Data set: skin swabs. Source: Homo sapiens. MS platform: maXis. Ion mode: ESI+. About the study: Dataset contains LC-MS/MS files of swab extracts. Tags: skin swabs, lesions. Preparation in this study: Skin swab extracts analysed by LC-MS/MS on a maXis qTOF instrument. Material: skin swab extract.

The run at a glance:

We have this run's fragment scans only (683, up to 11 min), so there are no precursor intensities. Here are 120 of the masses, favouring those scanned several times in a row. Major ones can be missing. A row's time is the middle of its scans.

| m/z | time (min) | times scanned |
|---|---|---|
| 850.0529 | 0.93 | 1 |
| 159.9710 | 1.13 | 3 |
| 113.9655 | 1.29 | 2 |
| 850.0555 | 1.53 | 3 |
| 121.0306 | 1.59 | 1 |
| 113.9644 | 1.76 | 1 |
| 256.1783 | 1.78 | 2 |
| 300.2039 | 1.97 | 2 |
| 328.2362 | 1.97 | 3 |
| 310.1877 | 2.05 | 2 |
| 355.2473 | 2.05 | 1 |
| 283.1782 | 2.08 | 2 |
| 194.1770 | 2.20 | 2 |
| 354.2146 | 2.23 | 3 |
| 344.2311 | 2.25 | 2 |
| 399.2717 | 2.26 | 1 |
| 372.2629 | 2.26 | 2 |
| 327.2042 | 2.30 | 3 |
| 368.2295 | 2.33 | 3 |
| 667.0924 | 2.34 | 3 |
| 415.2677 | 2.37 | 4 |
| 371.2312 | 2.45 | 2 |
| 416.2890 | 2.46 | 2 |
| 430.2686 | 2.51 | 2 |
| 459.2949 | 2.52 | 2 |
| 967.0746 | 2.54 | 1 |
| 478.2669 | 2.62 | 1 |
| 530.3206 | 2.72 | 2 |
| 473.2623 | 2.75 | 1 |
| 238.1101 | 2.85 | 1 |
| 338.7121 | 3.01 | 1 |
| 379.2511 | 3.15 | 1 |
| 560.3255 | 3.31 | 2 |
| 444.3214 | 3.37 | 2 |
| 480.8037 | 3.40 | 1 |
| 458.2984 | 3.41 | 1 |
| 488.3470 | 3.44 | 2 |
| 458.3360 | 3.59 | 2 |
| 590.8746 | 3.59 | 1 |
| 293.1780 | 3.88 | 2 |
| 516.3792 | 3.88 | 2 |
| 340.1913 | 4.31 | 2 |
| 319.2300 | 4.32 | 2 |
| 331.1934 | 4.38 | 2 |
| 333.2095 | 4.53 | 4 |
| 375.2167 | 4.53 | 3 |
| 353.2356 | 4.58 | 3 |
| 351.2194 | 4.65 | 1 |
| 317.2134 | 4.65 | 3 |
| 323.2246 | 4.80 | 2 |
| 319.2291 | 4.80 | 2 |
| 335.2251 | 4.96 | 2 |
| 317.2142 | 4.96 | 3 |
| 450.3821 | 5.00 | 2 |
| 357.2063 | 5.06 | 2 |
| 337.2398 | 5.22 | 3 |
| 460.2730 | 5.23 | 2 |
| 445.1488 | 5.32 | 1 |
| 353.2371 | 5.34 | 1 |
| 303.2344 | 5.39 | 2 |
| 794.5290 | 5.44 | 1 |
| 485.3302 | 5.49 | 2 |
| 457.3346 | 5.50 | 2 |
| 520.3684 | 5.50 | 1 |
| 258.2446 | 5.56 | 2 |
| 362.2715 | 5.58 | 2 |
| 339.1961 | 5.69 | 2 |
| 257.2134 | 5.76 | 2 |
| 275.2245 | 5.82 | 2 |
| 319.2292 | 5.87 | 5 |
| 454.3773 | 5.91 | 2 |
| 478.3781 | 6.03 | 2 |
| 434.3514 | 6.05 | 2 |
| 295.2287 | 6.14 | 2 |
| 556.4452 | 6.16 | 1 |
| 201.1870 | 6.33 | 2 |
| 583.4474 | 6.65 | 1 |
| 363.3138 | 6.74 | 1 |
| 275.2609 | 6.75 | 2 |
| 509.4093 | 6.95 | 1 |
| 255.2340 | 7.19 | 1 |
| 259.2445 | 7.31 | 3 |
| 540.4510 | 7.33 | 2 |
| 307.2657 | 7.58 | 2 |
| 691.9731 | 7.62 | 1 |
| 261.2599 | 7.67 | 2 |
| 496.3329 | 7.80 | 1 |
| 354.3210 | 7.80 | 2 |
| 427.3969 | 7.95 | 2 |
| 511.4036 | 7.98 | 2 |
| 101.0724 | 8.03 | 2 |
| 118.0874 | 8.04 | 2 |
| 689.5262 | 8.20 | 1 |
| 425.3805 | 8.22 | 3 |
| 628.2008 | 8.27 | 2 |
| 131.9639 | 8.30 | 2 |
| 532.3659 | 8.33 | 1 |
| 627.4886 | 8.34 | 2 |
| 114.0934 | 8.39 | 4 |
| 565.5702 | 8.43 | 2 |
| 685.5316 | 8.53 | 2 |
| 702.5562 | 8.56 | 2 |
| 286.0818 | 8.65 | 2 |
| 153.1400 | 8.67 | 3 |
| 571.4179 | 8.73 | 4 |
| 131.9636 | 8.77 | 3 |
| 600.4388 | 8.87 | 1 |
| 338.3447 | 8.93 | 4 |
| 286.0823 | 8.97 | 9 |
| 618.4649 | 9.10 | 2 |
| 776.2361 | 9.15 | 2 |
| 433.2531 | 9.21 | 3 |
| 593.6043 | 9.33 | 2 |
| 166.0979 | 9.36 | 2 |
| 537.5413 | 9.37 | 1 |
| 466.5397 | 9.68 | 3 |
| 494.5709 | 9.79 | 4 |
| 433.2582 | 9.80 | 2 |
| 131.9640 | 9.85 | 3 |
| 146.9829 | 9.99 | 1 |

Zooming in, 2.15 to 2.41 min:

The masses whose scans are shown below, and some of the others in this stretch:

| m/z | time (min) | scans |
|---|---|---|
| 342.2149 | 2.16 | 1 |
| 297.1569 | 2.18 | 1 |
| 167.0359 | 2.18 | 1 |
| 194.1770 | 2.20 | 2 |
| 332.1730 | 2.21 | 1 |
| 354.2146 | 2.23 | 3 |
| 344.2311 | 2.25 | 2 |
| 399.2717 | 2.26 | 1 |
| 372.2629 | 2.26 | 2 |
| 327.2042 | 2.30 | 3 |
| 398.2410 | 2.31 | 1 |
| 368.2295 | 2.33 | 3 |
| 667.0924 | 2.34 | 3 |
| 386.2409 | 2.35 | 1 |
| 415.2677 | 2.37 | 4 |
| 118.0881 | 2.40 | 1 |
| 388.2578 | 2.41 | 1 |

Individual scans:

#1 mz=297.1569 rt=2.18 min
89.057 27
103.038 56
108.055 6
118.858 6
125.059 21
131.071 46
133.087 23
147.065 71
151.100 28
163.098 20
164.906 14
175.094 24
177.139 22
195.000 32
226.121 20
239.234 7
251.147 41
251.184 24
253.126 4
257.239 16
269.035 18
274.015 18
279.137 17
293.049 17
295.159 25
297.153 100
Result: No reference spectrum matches. No formula scored well. Losses from the precursor: C6H10O4 to 151.100. By mass alone: 103.038 C4H7O3+.

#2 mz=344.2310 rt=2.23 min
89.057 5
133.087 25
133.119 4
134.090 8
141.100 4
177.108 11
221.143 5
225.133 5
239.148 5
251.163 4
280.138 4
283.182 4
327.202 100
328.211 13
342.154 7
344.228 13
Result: Best ion formula, uncertain: C14H34NO8+. This ion alone may not settle the call.
Fragment ions: 344.228 = C14H34NO8+ precursor; 327.202 = C14H31O8+ (NH3 lost); 239.148 = C10H23O6+; 225.133 = C9H21O6+; 133.087 = C6H13O3+

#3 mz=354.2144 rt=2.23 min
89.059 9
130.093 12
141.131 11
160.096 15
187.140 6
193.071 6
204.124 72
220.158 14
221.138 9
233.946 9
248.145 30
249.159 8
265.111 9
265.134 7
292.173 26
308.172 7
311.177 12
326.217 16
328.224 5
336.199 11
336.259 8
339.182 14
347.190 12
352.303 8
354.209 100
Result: Ion C15H32NO8+, likely [M+H]+ of C15H31NO8; structure open. This scan alone may not settle the call.
Fragment ions: 354.209 = C15H32NO8+ precursor; 336.199 = C15H30NO7+ (H2O lost); 326.217 = C14H32NO7+ (CO lost); 308.172 = C13H26NO7+ (C2H6O lost); 292.173 = C13H26NO6+ (C2H6O2 lost); 221.138 = C10H21O5+; 204.124 = C9H18NO4+; 193.071 = C7H13O6+; 160.096 = C7H14NO3+; 89.059 = C4H9O2+

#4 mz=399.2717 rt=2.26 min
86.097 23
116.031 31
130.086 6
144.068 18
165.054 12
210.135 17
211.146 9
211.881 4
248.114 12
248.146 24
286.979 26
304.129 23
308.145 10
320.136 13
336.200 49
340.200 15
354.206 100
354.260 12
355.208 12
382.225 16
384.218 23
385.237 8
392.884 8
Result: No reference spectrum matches. No formula scored well. Losses from the precursor: C3H9N to 340.200. By mass alone: 86.097 C5H12N+. Often a marker: 86.097 (leucine or isoleucine immonium); isomers are possible.

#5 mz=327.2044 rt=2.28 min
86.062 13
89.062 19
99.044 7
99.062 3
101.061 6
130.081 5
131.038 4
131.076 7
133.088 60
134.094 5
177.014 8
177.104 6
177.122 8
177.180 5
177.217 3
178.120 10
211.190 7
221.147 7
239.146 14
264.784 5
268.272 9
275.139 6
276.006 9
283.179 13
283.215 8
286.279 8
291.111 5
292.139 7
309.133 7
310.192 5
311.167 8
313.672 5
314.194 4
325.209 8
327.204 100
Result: Best ion formula, uncertain: C14H31O8+. This scan alone may not settle the call. Some main peaks are unassigned, so the spectrum may be mixed.

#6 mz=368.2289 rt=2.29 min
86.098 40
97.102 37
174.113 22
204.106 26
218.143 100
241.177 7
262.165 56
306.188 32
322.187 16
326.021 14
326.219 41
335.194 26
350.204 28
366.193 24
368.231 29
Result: Best ion formula, uncertain: C16H34NO8+. This ion alone may not settle the call.
Fragment ions: 368.231 = C16H34NO8+ precursor; 326.219 = C14H32NO7+ (C2H2O lost); 322.187 = C14H28NO7+ (C2H6O lost); 306.188 = C14H28NO6+ (C2H6O2 lost); 262.165 = C12H24NO5+; 241.177 = C14H25O3+; 174.113 = C8H16NO3+; 97.102 = C7H13+; 86.098 = C5H12N+

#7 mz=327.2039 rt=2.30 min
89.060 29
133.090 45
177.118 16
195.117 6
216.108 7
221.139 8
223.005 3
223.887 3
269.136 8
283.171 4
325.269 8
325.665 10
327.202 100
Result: Composition C14H31O8+; not identified further. This scan alone may not settle the call.

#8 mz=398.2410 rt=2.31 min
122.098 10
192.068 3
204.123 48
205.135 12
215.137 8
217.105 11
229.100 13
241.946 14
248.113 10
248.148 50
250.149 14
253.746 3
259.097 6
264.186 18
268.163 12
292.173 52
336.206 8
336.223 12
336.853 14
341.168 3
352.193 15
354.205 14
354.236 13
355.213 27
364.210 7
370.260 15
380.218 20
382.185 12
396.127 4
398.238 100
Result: Best ion formula, uncertain: C17H36NO9+. This scan alone may not settle the call.

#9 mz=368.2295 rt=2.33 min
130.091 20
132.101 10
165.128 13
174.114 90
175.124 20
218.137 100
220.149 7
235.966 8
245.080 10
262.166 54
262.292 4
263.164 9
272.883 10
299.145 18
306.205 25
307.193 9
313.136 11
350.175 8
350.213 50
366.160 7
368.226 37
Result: Best ion formula, uncertain: C16H34NO8+. This ion alone may not settle the call.
Fragment ions: 368.226 = C16H34NO8+ precursor; 350.213 = C16H32NO7+ (H2O lost); 262.166 = C12H24NO5+; 218.137 = C10H20NO4+; 174.114 = C8H16NO3+; 165.128 = C11H17O+; 132.101 = C6H14NO2+

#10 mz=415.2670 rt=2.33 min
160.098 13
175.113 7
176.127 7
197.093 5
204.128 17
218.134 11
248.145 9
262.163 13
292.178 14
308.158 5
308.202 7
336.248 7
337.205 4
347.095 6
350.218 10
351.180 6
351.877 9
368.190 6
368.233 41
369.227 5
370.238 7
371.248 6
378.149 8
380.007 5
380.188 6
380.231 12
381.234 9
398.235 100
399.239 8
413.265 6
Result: Best ion formula, uncertain: C17H39N2O9+. This ion alone may not settle the call.
Fragment ions: 398.235 = C17H36NO9+ (NH3 lost); 380.231 = C17H34NO8+ (H2O + NH3 lost); 369.227 = C15H33N2O8+ (C2H6O lost); 350.218 = C16H32NO7+; 197.093 = C9H13N2O3+; 176.127 = C8H18NO3+; 175.113 = C12H15O+; 160.098 = C7H14NO3+

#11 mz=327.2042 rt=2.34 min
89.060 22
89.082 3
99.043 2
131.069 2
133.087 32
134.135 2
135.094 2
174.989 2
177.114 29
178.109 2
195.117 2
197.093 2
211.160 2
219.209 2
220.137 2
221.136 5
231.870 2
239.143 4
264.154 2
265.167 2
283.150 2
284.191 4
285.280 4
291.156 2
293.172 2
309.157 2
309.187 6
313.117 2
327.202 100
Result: Tentatively heptaethylene glycol, OCCOCCOCCOCCOCCOCCOCCO (C14H30O8, [M+H]+). Likely class: Organooxygen compounds.
Fragment ions: 327.202 = C14H31O8+ precursor; 309.187 = C14H29O7+ (H2O lost); 265.167 = C12H25O6+ (C2H6O2 lost); 221.136 = C10H21O5+; 133.087 = C6H13O3+; 131.069 = C6H11O3+; 99.043 = C5H7O2+; 89.060 = C4H9O2+
Chance of each structure for C14H30O8 [M+H]+: 0.58 heptaethylene glycol, OCCOCCOCCOCCOCCOCCOCCO; 0.42 not listed

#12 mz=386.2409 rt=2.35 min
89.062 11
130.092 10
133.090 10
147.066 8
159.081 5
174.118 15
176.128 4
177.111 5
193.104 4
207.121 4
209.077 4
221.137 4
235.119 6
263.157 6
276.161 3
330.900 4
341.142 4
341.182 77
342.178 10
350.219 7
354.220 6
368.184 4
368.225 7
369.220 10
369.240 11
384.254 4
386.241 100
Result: Best ion formula, uncertain: C20H33N3NaO3+. This scan alone may not settle the call.
Fragment ions: 386.241 = C20H33N3NaO3+ precursor; 342.178 = C17H25N3NaO3+ (C3H8 lost); 341.182 = C18H26N2NaO3+ (C2H7N lost); 276.161 = C16H22NO3+; 263.157 = C18H19N2+; 176.128 = C8H18NO3+; 159.081 = C11H11O+

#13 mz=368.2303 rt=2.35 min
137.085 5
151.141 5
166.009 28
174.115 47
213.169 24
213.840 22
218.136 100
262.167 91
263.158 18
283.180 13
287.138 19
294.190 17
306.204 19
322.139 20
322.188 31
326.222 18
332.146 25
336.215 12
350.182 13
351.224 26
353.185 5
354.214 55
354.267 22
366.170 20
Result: Best ion formula, uncertain: C16H34NO8+. This ion alone may not settle the call.

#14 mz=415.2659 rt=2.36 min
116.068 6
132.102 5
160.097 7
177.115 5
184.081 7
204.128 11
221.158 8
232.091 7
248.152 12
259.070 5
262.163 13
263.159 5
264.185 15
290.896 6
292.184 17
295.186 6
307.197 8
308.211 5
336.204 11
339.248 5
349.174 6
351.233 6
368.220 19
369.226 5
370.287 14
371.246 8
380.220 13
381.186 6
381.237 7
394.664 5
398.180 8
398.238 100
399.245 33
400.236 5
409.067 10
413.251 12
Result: Best ion formula, uncertain: C17H39N2O9+. This ion alone may not settle the call.
Fragment ions: 398.238 = C17H36NO9+ (NH3 lost); 339.248 = C15H35N2O6+ (C2H4O3 lost); 336.204 = C15H30NO7+; 295.186 = C12H27N2O6+; 184.081 = C5H14NO6+; 160.097 = C7H14NO3+; 132.102 = C6H14NO2+

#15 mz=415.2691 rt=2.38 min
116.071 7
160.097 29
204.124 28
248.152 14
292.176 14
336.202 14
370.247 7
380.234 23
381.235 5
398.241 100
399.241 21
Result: Best ion formula, uncertain: C17H39N2O9+.
Fragment ions: 398.241 = C17H36NO9+ (NH3 lost); 370.247 = C16H36NO8+ (CH3NO lost); 336.202 = C15H30NO7+; 204.124 = C9H18NO4+; 160.097 = C7H14NO3+; 116.071 = C5H10NO2+
Chance of each structure for C17H35NO9 [M+NH4]+: 0.06 O=CNCCOCCOCCOCCOCCOCCOCCOCCO (in silico); 0.06 O=CN(CCOCCOCCOCCO)CCOCCOCCOCCO (in silico); 0.88 not listed

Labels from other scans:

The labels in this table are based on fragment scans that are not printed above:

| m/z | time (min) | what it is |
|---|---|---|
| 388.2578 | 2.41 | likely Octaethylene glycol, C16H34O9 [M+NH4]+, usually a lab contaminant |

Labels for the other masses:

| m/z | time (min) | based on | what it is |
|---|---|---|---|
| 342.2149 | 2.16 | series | probably a PEG-type polymer or detergent, in a series 44.026 Da apart in neutral mass |
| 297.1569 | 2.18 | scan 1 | unknown |
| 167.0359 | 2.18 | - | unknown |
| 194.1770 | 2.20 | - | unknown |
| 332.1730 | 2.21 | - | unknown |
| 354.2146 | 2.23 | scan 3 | probably C15H31NO8 [M+H]+ |
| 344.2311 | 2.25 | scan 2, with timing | probably [M+NH4]+ of the molecule that gives 327.2042 (tentatively heptaethylene glycol), usually a lab contaminant |
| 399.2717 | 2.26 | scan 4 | unknown |
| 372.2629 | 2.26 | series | probably a PEG-type polymer or detergent, in a series 44.026 Da apart in neutral mass |
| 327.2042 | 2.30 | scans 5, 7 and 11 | tentatively heptaethylene glycol, C14H30O8 [M+H]+, usually a lab contaminant |
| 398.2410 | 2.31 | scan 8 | tentatively C17H36NO9+ |
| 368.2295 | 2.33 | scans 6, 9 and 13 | tentatively C16H34NO8+ |
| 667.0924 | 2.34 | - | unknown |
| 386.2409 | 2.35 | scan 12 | tentatively C20H33N3NaO3+ |
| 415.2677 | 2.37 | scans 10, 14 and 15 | tentatively C17H39N2O9+ |
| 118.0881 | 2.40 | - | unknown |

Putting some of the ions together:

- At 2.30 min, 2 masses probably come from one molecule, tentatively heptaethylene glycol (C14H30O8), usually a lab contaminant: 327.2042 [M+H]+ and 344.2311 [M+NH4]+.